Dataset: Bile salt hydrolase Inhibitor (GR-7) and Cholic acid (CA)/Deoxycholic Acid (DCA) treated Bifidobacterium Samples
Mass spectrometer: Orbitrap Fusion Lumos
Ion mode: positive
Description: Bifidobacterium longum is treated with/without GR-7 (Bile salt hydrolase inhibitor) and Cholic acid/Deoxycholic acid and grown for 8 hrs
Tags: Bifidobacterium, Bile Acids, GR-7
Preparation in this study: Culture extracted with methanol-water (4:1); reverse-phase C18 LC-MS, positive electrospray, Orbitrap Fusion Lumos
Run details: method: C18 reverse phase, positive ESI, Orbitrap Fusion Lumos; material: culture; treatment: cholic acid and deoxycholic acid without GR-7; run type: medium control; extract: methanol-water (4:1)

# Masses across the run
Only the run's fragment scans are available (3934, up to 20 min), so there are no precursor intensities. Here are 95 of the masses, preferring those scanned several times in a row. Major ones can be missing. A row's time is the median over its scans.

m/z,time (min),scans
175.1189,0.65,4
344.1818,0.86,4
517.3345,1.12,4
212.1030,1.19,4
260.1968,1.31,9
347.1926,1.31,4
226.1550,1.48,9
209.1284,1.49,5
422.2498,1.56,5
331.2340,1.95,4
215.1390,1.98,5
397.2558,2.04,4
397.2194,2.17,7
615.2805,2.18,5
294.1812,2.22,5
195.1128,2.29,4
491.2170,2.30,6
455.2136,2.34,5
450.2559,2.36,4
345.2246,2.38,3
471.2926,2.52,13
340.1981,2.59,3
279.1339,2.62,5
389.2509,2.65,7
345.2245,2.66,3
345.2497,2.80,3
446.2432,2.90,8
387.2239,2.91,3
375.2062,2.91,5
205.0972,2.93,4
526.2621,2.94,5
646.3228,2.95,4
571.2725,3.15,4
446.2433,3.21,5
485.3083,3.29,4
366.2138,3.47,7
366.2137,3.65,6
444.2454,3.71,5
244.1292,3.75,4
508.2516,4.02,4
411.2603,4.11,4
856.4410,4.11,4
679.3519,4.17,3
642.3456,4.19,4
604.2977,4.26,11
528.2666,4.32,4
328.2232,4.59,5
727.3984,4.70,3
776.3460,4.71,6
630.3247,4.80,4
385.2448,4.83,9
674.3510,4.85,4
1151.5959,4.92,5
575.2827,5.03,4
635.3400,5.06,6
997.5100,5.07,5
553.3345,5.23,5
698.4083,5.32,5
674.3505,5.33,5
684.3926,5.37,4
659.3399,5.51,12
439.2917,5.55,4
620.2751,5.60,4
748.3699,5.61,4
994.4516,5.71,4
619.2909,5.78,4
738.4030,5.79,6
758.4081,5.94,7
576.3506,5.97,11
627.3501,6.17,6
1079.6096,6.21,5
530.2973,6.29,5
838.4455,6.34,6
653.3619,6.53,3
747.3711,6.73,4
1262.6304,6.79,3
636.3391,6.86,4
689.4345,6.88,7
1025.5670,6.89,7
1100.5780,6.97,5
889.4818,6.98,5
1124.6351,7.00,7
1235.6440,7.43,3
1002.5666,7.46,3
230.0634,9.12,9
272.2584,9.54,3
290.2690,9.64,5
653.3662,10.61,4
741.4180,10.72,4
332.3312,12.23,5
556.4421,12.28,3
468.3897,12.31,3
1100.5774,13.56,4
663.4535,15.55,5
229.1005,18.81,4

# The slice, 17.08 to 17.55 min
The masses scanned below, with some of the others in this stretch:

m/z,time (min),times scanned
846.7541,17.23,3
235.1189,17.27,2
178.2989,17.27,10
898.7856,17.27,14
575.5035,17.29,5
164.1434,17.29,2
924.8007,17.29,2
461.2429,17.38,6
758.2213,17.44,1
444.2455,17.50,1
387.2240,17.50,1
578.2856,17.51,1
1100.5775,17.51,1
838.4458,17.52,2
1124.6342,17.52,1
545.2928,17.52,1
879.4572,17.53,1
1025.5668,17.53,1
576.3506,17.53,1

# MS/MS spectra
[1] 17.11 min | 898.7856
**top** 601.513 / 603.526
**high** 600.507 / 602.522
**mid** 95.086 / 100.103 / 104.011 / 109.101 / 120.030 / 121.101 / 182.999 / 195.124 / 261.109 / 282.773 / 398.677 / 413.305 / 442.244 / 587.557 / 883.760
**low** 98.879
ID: Ion formula C57H104NO6+; adduct and structure open.

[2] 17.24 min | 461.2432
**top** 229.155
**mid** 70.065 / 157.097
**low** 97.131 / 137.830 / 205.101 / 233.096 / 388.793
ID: C20H37N4O6S+; most likely C20H36N4O6S as [M+H]+. No structure assigned. (p = 0.99). Likely class: Carboxylic acids and derivatives.
Structure candidates for C20H36N4O6S [M+H]+, most likely first:
CSCCC(NC(=O)C(N)C(C)O)C(=O)N1CCCC1C(=O)NC(CC(C)C)C(=O)O (in silico) 6%
CCC(C)C(NC(=O)C1CCCN1C(=O)C(CCSC)NC(=O)C(N)C(C)O)C(=O)O (in silico) 5%
something else 89%
Peak assignments:
70.065 = C4H8N+
157.097 = C7H13N2O2+
229.155 = C11H21N2O3+

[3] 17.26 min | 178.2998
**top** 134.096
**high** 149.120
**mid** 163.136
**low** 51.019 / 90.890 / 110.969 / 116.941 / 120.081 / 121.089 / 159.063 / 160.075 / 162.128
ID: No confident formula. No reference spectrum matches.

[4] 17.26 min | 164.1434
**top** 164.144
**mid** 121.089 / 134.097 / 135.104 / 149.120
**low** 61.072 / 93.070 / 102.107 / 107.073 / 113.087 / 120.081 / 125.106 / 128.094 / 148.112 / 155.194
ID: C11H18N+; most likely C11H17N as [M+H]+. No structure assigned. (p = 0.96).
Peak assignments:
93.070 = C7H9+
120.081 = C8H10N+
121.089 = C8H11N+•
134.097 = C9H12N+
135.104 = C9H13N+•
148.112 = C10H14N+
149.120 = C10H15N+•
164.144 = C11H18N+ precursor

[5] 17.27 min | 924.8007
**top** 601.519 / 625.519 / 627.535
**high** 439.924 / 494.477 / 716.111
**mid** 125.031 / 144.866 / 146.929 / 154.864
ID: Lipid: TG 56:6 (C59H102O6, [M+NH4]+). Sum composition; the individual chains are not resolved.
Peak assignments:
601.519 = C39H69O4+
625.519 = C41H69O4+
627.535 = C41H71O4+

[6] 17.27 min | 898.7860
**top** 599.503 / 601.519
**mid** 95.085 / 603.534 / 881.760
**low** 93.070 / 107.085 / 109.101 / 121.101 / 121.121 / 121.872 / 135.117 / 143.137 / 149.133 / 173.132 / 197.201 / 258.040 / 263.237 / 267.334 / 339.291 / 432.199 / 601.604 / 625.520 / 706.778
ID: [M+NH4]+ of TG 54:5, C57H100O6 (rule-based lipid annotation). Sum composition; the individual chains are not resolved.
Peak assignments:
93.070 = C7H9+
95.085 = C7H11+
109.101 = C8H13+
135.117 = C10H15+
173.132 = C13H17+
263.237 = C18H31O+
599.503 = C39H67O4+
601.519 = C39H69O4+
603.534 = C39H71O4+
625.520 = C41H69O4+
881.760 = C57H101O6+

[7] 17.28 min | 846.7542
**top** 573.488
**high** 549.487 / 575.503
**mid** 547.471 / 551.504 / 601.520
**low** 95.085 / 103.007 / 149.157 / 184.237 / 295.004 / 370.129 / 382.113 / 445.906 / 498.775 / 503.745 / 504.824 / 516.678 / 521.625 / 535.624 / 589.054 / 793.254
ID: triacylglycerol; TG 50:3; C53H96O6; [M+NH4]+. Only the total of carbons and double bonds is known.
Peak assignments:
95.085 = C7H11+
547.471 = C35H63O4+
549.487 = C35H65O4+
551.504 = C35H67O4+
573.488 = C37H65O4+
575.503 = C37H67O4+
601.520 = C39H69O4+

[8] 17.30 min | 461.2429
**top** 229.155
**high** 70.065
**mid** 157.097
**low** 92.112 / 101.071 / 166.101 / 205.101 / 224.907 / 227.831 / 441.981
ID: C20H37N4O6S+; most likely C20H36N4O6S as [M+H]+. No structure assigned. (p = 0.99).
Structure candidates for C20H36N4O6S [M+H]+, most likely first:
CSCCC(NC(=O)C(N)C(C)O)C(=O)N1CCCC1C(=O)NC(CC(C)C)C(=O)O (in silico) 6%
CCC(C)C(NC(=O)C1CCCN1C(=O)C(CCSC)NC(=O)C(N)C(C)O)C(=O)O (in silico) 5%
something else 89%
Peak assignments:
70.065 = C4H8N+
157.097 = C7H13N2O2+
166.101 = C5H16N3OS+
229.155 = C11H21N2O3+

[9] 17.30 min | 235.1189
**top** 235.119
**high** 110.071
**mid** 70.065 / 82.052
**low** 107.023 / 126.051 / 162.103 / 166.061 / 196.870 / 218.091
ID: Ion formula C11H15N4O2+; adduct and structure open. (p = 1.00). Likely class: Carboxylic acids and derivatives.
Peak assignments:
70.065 = C4H8N+
107.023 = C5H3N2O+
110.071 = C5H8N3+
162.103 = C9H12N3+
166.061 = C7H8N3O2+
235.119 = C11H15N4O2+ precursor

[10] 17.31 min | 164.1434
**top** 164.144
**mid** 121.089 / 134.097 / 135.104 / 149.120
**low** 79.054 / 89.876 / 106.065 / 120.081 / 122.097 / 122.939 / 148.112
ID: C11H18N+; most likely C11H17N as [M+H]+. No structure assigned. (p = 0.97).
Peak assignments:
79.054 = C6H7+
106.065 = C7H8N+
120.081 = C8H10N+
121.089 = C8H11N+•
122.097 = C8H12N+
134.097 = C9H12N+
135.104 = C9H13N+•
148.112 = C10H14N+
149.120 = C10H15N+•
164.144 = C11H18N+ precursor

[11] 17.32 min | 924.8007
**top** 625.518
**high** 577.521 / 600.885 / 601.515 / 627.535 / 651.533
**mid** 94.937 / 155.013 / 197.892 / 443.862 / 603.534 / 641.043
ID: Ion formula C59H106NO6+; adduct and structure open. (p = 1.00).
Peak assignments:
577.521 = C40H67NO+•
603.534 = C39H71O4+
625.518 = C41H69O4+
627.535 = C41H71O4+
651.533 = C43H71O4+

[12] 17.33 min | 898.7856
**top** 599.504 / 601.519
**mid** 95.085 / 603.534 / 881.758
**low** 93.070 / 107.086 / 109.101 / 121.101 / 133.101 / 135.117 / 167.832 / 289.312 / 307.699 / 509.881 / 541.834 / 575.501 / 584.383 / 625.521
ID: [M+NH4]+ of TG 54:5, C57H100O6 (rule-based lipid annotation).
Peak assignments:
93.070 = C7H9+
95.085 = C7H11+
109.101 = C8H13+
121.101 = C9H13+
133.101 = C10H13+
135.117 = C10H15+
575.501 = C37H67O4+
599.504 = C39H67O4+
601.519 = C39H69O4+
603.534 = C39H71O4+
881.758 = C57H101O6+

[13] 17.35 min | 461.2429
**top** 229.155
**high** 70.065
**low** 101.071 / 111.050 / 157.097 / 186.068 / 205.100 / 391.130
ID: C20H37N4O6S+; most likely C20H36N4O6S as [M+H]+. No structure assigned. (p = 0.99).
Structure candidates for C20H36N4O6S [M+H]+, most likely first:
CSCCC(NC(=O)C(N)C(C)O)C(=O)N1CCCC1C(=O)NC(CC(C)C)C(=O)O (in silico) 6%
CCC(C)C(NC(=O)C1CCCN1C(=O)C(CCSC)NC(=O)C(N)C(C)O)C(=O)O (in silico) 5%
something else 89%
Peak assignments:
70.065 = C4H8N+
157.097 = C7H13N2O2+
229.155 = C11H21N2O3+

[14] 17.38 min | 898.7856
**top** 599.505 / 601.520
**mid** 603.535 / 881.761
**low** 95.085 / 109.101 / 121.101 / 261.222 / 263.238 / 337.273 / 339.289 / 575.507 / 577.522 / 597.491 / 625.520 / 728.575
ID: Lipid: TG 54:5 (C57H100O6, [M+NH4]+). Only the total of carbons and double bonds is known.
Peak assignments:
95.085 = C7H11+
121.101 = C9H13+
263.238 = C18H31O+
337.273 = C21H37O3+
599.505 = C39H67O4+
601.520 = C39H69O4+
603.535 = C39H71O4+
625.520 = C41H69O4+
881.761 = C57H101O6+

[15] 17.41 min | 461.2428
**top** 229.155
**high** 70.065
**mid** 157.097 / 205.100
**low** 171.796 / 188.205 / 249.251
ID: Ion formula C20H37N4O6S+; adduct and structure open. (p = 1.00).
Peak assignments:
70.065 = C4H8N+
157.097 = C7H13N2O2+
229.155 = C11H21N2O3+

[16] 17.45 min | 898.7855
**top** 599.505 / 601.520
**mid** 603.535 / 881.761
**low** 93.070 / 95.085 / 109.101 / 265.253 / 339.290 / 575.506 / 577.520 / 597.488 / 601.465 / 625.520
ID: [M+NH4]+ of TG 54:5, C57H100O6 (rule-based lipid annotation).
Peak assignments:
93.070 = C7H9+
95.085 = C7H11+
109.101 = C8H13+
577.520 = C37H69O4+
597.488 = C39H65O4+
599.505 = C39H67O4+
601.520 = C39H69O4+
603.535 = C39H71O4+
625.520 = C41H69O4+
881.761 = C57H101O6+

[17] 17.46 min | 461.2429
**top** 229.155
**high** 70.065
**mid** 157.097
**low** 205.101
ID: Ion formula C20H37N4O6S+; adduct and structure open. (p = 1.00).
Peak assignments:
70.065 = C4H8N+
157.097 = C7H13N2O2+
229.155 = C11H21N2O3+

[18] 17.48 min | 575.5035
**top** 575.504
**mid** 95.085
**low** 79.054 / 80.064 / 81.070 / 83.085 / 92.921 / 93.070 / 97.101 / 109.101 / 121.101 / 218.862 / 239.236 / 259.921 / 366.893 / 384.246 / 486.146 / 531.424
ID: Best ion formula, uncertain: C37H67O4+. (p = 0.89).
Peak assignments:
79.054 = C6H7+
81.070 = C6H9+
83.085 = C6H11+
93.070 = C7H9+
95.085 = C7H11+
97.101 = C7H13+
109.101 = C8H13+
121.101 = C9H13+
239.236 = C16H31O+
575.504 = C37H67O4+ precursor

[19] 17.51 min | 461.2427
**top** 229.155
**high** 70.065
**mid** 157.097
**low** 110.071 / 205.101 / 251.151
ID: Ion formula C20H37N4O6S+; adduct and structure open. (p = 1.00).
Peak assignments:
70.065 = C4H8N+
110.071 = C5H8N3+
157.097 = C7H13N2O2+
229.155 = C11H21N2O3+

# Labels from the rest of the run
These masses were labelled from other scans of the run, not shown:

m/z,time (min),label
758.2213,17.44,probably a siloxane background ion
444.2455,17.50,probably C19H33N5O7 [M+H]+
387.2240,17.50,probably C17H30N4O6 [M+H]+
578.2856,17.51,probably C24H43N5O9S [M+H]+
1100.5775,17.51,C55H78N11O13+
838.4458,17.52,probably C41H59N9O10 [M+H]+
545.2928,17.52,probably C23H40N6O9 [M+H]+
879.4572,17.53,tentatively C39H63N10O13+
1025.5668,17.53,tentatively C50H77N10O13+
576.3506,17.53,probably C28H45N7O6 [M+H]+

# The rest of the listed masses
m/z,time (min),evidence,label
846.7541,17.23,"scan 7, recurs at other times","TG 50:3, C53H96O6 [M+NH4]+ (perhaps background, or a peak's tail)"
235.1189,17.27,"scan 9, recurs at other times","C11H15N4O2+ (perhaps background, or a peak's tail)"
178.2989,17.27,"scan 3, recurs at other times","not assigned (perhaps background, or a peak's tail)"
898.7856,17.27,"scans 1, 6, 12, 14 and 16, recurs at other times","TG 54:5, C57H100O6 [M+NH4]+ (perhaps background, or a peak's tail)"
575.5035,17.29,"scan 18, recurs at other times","tentatively C37H67O4+ (perhaps background, or a peak's tail)"
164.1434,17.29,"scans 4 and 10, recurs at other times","probably C11H17N [M+H]+ (perhaps background, or a peak's tail)"
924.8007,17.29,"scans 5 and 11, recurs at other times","TG 56:6, C59H102O6 [M+NH4]+ (perhaps background, or a peak's tail)"
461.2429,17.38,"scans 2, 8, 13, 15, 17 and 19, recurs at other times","probably C20H36N4O6S [M+H]+ (perhaps background, or a peak's tail)"
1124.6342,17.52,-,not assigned